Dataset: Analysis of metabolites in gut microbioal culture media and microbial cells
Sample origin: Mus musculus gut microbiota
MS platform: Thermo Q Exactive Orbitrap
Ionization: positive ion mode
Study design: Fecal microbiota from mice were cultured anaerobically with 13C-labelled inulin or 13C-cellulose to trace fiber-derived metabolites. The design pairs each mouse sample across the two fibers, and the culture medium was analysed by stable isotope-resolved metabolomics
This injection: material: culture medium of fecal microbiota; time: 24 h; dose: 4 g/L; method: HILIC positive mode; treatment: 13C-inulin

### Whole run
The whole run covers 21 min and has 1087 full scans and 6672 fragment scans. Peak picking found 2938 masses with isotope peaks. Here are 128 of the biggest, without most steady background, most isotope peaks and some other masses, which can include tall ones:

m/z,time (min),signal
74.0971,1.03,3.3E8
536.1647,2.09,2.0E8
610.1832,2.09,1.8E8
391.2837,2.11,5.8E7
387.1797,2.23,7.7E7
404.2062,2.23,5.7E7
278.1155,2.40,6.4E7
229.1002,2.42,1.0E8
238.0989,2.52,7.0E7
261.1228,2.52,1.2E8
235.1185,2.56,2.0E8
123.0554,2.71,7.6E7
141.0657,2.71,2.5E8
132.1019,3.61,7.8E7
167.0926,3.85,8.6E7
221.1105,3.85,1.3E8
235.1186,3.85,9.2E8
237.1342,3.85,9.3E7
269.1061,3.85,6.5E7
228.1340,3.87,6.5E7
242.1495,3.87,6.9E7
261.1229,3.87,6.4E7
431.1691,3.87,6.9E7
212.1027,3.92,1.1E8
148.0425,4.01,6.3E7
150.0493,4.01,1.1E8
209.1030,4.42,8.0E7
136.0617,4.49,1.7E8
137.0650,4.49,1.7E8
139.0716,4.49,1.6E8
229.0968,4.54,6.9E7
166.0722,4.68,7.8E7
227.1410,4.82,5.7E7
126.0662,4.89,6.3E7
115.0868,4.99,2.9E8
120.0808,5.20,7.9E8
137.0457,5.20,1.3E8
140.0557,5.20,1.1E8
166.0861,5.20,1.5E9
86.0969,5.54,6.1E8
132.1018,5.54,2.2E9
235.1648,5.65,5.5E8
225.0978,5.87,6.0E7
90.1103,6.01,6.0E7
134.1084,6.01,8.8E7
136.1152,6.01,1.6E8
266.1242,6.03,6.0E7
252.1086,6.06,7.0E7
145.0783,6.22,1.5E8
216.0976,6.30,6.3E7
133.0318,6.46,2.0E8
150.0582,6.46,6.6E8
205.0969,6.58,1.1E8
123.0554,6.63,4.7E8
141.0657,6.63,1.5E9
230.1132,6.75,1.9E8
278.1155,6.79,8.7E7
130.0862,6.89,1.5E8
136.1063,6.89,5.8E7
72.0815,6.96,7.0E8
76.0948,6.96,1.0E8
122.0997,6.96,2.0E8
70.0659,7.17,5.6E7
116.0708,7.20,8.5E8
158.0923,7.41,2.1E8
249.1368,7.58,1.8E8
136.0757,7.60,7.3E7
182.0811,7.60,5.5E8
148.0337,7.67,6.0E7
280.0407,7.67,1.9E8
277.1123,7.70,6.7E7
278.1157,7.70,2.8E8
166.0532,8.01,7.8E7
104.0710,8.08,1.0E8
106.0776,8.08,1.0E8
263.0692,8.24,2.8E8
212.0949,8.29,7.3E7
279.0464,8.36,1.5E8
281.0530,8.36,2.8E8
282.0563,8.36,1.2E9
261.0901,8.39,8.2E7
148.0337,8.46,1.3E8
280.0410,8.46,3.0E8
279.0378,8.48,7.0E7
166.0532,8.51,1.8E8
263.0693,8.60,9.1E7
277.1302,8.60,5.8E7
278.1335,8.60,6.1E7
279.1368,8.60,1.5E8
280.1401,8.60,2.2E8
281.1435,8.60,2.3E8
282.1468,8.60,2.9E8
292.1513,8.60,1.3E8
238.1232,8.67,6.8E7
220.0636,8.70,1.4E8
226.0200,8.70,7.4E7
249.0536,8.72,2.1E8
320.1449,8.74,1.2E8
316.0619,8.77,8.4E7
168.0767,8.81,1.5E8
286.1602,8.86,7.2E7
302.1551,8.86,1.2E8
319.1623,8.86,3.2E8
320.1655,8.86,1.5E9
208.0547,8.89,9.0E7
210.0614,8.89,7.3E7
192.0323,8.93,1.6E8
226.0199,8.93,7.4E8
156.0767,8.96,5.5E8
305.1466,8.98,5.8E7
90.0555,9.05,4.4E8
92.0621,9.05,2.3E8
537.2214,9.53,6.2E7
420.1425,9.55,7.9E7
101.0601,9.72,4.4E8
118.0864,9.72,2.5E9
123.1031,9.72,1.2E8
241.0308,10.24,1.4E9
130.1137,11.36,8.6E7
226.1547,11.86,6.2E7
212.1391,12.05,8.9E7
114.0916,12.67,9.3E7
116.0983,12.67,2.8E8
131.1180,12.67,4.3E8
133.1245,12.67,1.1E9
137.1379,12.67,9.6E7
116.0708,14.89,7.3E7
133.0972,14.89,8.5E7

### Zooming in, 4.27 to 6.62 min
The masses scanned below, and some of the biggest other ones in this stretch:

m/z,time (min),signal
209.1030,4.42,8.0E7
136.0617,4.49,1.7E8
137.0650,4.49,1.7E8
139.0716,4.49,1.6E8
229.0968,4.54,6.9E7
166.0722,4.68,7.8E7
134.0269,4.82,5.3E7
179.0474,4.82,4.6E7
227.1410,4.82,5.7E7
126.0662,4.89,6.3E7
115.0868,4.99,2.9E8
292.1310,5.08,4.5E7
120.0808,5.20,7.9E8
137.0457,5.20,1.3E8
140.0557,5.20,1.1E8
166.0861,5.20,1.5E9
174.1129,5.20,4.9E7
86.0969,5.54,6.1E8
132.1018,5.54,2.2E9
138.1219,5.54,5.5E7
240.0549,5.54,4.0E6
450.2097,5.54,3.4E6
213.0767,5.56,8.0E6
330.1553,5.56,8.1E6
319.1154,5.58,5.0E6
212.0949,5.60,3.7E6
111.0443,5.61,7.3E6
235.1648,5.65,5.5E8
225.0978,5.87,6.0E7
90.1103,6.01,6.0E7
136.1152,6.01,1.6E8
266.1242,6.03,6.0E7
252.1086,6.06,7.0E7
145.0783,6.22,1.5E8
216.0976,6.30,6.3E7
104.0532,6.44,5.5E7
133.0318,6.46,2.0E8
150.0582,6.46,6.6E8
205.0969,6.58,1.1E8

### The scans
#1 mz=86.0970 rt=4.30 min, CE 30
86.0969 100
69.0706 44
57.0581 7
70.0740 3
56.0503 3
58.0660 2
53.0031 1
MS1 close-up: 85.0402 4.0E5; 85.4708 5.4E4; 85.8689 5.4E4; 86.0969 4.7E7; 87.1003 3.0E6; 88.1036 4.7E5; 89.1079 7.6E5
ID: Neutral losses: NH3 to 69.0706. Fragments: 69.0706 C5H9+, 56.0503 C3H6N+. Likely formula C5H11N ([M+H]+, ion C5H12N+). Confidence 0.82.

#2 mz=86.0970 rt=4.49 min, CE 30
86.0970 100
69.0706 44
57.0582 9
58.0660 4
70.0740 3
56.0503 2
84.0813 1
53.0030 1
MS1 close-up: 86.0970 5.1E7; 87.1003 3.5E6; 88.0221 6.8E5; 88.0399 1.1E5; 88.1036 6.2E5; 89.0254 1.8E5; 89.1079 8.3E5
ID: Neutral losses: NH3 to 69.0706. Likely formula C5H11N ([M+H]+, ion C5H12N+). Confidence 0.82.

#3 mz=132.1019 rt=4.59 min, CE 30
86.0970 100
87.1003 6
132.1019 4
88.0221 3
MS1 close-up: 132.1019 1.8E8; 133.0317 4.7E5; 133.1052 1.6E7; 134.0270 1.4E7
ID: Likely formula C6H13NO2 ([M+H]+, ion C6H14NO2+). Confidence 0.99. Class: Carboxylic acids and derivatives.
Structure candidates for C6H13NO2 [M+H]+, most likely first:
0.05 2-(propylamino)propanoic acid, CCCNC(C)C(=O)O
0.05 Leucine, CC(C)CC(N)C(=O)O
0.90 something else

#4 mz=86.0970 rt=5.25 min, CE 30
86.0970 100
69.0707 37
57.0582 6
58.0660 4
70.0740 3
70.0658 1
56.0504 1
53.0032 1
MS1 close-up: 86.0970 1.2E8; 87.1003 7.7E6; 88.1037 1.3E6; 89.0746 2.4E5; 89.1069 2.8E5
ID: This mass peaks at the same time as that of scan 3, which has this ion among its fragments, so it may be a piece formed before the scan. Going by this scan only: Neutral losses: NH3 to 69.0707. Likely formula C5H11N ([M+H]+, ion C5H12N+). Confidence 0.81.

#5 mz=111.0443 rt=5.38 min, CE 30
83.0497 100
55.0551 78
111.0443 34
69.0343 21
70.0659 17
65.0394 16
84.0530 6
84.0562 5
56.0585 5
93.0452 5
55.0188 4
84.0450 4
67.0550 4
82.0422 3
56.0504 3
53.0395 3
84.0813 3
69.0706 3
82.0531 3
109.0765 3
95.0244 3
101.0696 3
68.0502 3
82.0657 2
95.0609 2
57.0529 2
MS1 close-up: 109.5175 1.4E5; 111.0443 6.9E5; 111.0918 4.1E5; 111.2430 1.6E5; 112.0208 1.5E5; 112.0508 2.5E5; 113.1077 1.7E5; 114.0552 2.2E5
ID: Neutral losses: CO to 83.0497, C2H2O to 69.0343, CH2O2 to 65.0394. Small ions: 83.0497 C5H7O+, 69.0343 C4H5O+, 65.0394 C5H5+, 55.0551 C4H7+. No confident formula. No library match.

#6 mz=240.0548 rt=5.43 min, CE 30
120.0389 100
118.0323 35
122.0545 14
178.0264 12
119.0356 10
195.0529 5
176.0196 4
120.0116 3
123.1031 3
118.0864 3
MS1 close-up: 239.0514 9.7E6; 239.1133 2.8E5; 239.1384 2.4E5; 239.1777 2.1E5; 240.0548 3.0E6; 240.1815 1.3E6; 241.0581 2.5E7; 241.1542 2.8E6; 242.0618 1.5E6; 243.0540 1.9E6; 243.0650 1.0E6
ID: Ion formula probably C7H15N2O3S2+. The selected precursor is its M+1 isotope peak.

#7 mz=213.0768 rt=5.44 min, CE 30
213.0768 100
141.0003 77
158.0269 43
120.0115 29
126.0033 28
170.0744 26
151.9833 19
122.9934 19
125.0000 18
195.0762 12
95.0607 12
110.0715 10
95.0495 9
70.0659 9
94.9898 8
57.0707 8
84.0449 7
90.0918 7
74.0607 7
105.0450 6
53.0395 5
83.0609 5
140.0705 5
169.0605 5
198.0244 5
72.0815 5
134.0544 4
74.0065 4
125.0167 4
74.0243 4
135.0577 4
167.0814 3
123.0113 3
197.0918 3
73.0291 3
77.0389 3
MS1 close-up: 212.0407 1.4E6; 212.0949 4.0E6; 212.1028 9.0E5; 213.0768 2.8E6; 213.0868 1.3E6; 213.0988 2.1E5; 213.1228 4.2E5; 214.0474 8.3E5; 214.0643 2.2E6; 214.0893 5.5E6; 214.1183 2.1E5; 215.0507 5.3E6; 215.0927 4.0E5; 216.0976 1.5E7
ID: Small ions: 110.0715 C5H8N3+, 95.0607 C5H7N2+, 95.0495 C6H7O+, 70.0659 C4H8N+, 57.0707 C4H9+. No confident formula. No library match.

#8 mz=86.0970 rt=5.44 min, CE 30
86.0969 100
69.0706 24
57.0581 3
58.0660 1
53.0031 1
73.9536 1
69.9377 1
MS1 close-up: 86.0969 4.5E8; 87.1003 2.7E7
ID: This mass peaks at the same time as that of scan 3, which has this ion among its fragments, so it may be a piece formed before the scan. Without that clue: Neutral losses: NH3 to 69.0706. Peaks explained: 69.0706 C5H9+, 58.0660 C3H8N+. Likely formula C5H11N ([M+H]+, ion C5H12N+). Confidence 0.80.

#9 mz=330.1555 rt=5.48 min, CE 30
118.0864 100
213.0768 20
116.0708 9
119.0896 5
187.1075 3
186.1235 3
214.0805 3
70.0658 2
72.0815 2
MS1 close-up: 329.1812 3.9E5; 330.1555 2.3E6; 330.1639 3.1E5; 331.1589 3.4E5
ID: Small ions: 118.0864 C5H12NO2+, 116.0708 C5H10NO2+. Ranked ion formulas (unconfirmed): C15H24NO7+ 0.32. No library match.

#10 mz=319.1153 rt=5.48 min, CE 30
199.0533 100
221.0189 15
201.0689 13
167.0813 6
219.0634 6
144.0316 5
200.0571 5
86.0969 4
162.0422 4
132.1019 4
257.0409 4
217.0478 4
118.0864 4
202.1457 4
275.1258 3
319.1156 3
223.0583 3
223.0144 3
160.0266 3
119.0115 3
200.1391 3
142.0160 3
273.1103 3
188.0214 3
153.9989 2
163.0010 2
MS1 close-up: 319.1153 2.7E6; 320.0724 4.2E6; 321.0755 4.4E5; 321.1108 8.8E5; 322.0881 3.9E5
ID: Ranked ion formulas (unconfirmed): C13H23N2O3S2+ 0.32. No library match.

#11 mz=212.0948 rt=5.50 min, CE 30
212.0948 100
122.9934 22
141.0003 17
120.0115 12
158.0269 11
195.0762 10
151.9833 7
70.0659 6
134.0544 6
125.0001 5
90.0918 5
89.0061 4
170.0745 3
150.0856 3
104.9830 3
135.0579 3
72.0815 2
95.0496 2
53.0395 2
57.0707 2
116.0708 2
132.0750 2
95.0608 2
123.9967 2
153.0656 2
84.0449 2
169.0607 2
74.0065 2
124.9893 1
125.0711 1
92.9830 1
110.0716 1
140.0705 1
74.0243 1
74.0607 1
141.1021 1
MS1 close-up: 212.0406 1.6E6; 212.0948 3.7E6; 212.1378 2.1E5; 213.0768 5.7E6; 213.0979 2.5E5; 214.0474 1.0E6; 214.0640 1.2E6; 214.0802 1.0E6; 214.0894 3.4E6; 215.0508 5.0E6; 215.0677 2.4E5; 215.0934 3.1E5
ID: Ion formula probably C7H18NO4S+. This spectrum alone may not be enough to confirm it.

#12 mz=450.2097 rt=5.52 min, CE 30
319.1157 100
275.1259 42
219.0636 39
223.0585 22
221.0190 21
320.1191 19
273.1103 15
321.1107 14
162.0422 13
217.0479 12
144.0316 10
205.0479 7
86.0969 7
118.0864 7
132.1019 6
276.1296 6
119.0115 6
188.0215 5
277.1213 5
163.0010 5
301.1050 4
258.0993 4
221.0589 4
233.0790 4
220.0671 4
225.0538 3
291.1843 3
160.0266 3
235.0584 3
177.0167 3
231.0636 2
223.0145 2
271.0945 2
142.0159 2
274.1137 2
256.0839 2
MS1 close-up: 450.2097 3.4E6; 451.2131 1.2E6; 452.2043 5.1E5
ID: Small ions: 118.0864 C5H12NO2+, 86.0969 C5H12N+. No confident formula. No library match.

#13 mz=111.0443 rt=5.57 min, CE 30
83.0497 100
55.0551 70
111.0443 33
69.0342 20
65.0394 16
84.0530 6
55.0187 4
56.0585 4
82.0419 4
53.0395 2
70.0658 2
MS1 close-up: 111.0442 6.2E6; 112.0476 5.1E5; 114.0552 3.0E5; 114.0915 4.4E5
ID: Peaks explained: 83.0497 C5H7O+, 69.0342 C4H5O+, 65.0394 C5H5+, 55.0551 C4H7+. Likely formula C6H6O2 ([M+H]+, ion C6H7O2+). Confidence 0.95.
Structure candidates for C6H6O2 [M+H]+, most likely first:
0.39 2-Furanacetaldehyde, O=CCc1ccco1
0.05 Hydroquinone, Oc1ccc(O)cc1
0.04 Resorcinol, Oc1cccc(O)c1
0.03 2-(furan-3-yl)acetaldehyde, O=CCc1ccoc1
0.49 something else

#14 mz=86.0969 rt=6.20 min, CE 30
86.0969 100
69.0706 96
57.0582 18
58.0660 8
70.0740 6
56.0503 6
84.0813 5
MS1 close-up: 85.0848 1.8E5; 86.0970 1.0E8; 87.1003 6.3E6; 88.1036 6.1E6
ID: This mass peaks at the same time as that of scan 3, which has this ion among its fragments, so it may be a piece formed before the scan. From this scan alone: Neutral losses: NH3 to 69.0706. Likely formula C5H11N ([M+H]+, ion C5H12N+). Confidence 0.82.

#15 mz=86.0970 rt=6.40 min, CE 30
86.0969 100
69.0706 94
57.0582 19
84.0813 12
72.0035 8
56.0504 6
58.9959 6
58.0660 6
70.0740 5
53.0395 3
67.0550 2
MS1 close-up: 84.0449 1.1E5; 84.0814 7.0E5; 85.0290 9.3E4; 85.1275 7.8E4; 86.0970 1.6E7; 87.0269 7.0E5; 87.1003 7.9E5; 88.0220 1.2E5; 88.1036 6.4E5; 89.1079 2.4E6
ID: This mass peaks at the same time as that of scan 3, which has this ion among its fragments, so it may be a piece broken off in the ion source. Going by this scan only: Neutral losses: NH3 to 69.0706. Likely formula C5H11N ([M+H]+, ion C5H12N+). Confidence 0.80.

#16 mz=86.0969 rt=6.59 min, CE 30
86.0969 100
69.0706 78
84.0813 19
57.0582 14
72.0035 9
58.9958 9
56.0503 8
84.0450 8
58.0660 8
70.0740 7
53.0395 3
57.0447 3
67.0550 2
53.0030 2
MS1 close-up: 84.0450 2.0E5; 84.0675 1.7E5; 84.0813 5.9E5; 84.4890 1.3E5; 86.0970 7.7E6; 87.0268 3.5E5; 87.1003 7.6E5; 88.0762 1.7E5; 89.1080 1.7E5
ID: This mass peaks at the same time as that of scan 3, which has this ion among its fragments, so it may be a piece formed before the scan. From this scan alone: Neutral losses: NH3 to 69.0706, C2H4 to 58.0660. Fragments: 69.0706 C5H9+, 58.0660 C3H8N+, 56.0503 C3H6N+. Likely formula C5H11N ([M+H]+, ion C5H12N+). Confidence 0.78.

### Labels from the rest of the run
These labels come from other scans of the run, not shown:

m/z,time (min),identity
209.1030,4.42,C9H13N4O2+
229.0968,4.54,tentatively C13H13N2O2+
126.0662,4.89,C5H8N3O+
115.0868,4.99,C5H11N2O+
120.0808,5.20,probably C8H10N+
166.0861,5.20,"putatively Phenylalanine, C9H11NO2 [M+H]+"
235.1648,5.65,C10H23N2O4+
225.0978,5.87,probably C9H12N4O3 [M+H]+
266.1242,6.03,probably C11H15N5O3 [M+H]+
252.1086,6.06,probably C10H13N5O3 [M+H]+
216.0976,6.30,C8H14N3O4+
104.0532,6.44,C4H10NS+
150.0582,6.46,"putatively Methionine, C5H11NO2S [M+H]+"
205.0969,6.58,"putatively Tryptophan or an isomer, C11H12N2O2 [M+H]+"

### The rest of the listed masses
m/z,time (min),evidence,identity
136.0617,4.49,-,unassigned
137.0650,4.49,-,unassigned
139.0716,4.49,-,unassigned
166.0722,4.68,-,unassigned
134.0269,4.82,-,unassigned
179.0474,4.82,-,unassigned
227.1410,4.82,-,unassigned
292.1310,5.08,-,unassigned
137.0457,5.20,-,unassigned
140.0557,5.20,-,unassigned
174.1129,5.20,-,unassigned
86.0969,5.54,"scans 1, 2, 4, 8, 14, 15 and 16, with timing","C5H12N+, probably an in-source fragment of the molecule that gives 132.1018 (C6H13NO2)"
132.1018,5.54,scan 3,probably C6H13NO2 [M+H]+
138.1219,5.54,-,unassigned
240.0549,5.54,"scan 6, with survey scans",probably an isotope peak of 239.0513
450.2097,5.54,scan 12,unassigned
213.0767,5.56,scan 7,unassigned
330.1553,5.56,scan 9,unassigned
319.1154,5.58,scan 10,unassigned
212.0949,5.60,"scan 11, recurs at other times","tentatively C7H18NO4S+ (perhaps background, or a peak's tail)"
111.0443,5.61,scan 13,probably C6H6O2 [M+H]+
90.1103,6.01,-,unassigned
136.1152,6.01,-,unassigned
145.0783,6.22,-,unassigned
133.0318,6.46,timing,probably [M+H-NH3]+ of the molecule that gives 150.0582 (putatively Methionine)

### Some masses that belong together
- At 5.54 min, 2 masses probably come from one molecule, C6H13NO2: 132.1018 [M+H]+ and 86.0969 fragment.
- At 6.46 min, 2 masses probably come from one molecule, putatively Methionine (C5H11NO2S): 150.0582 [M+H]+ and 133.0318 [M+H-NH3]+.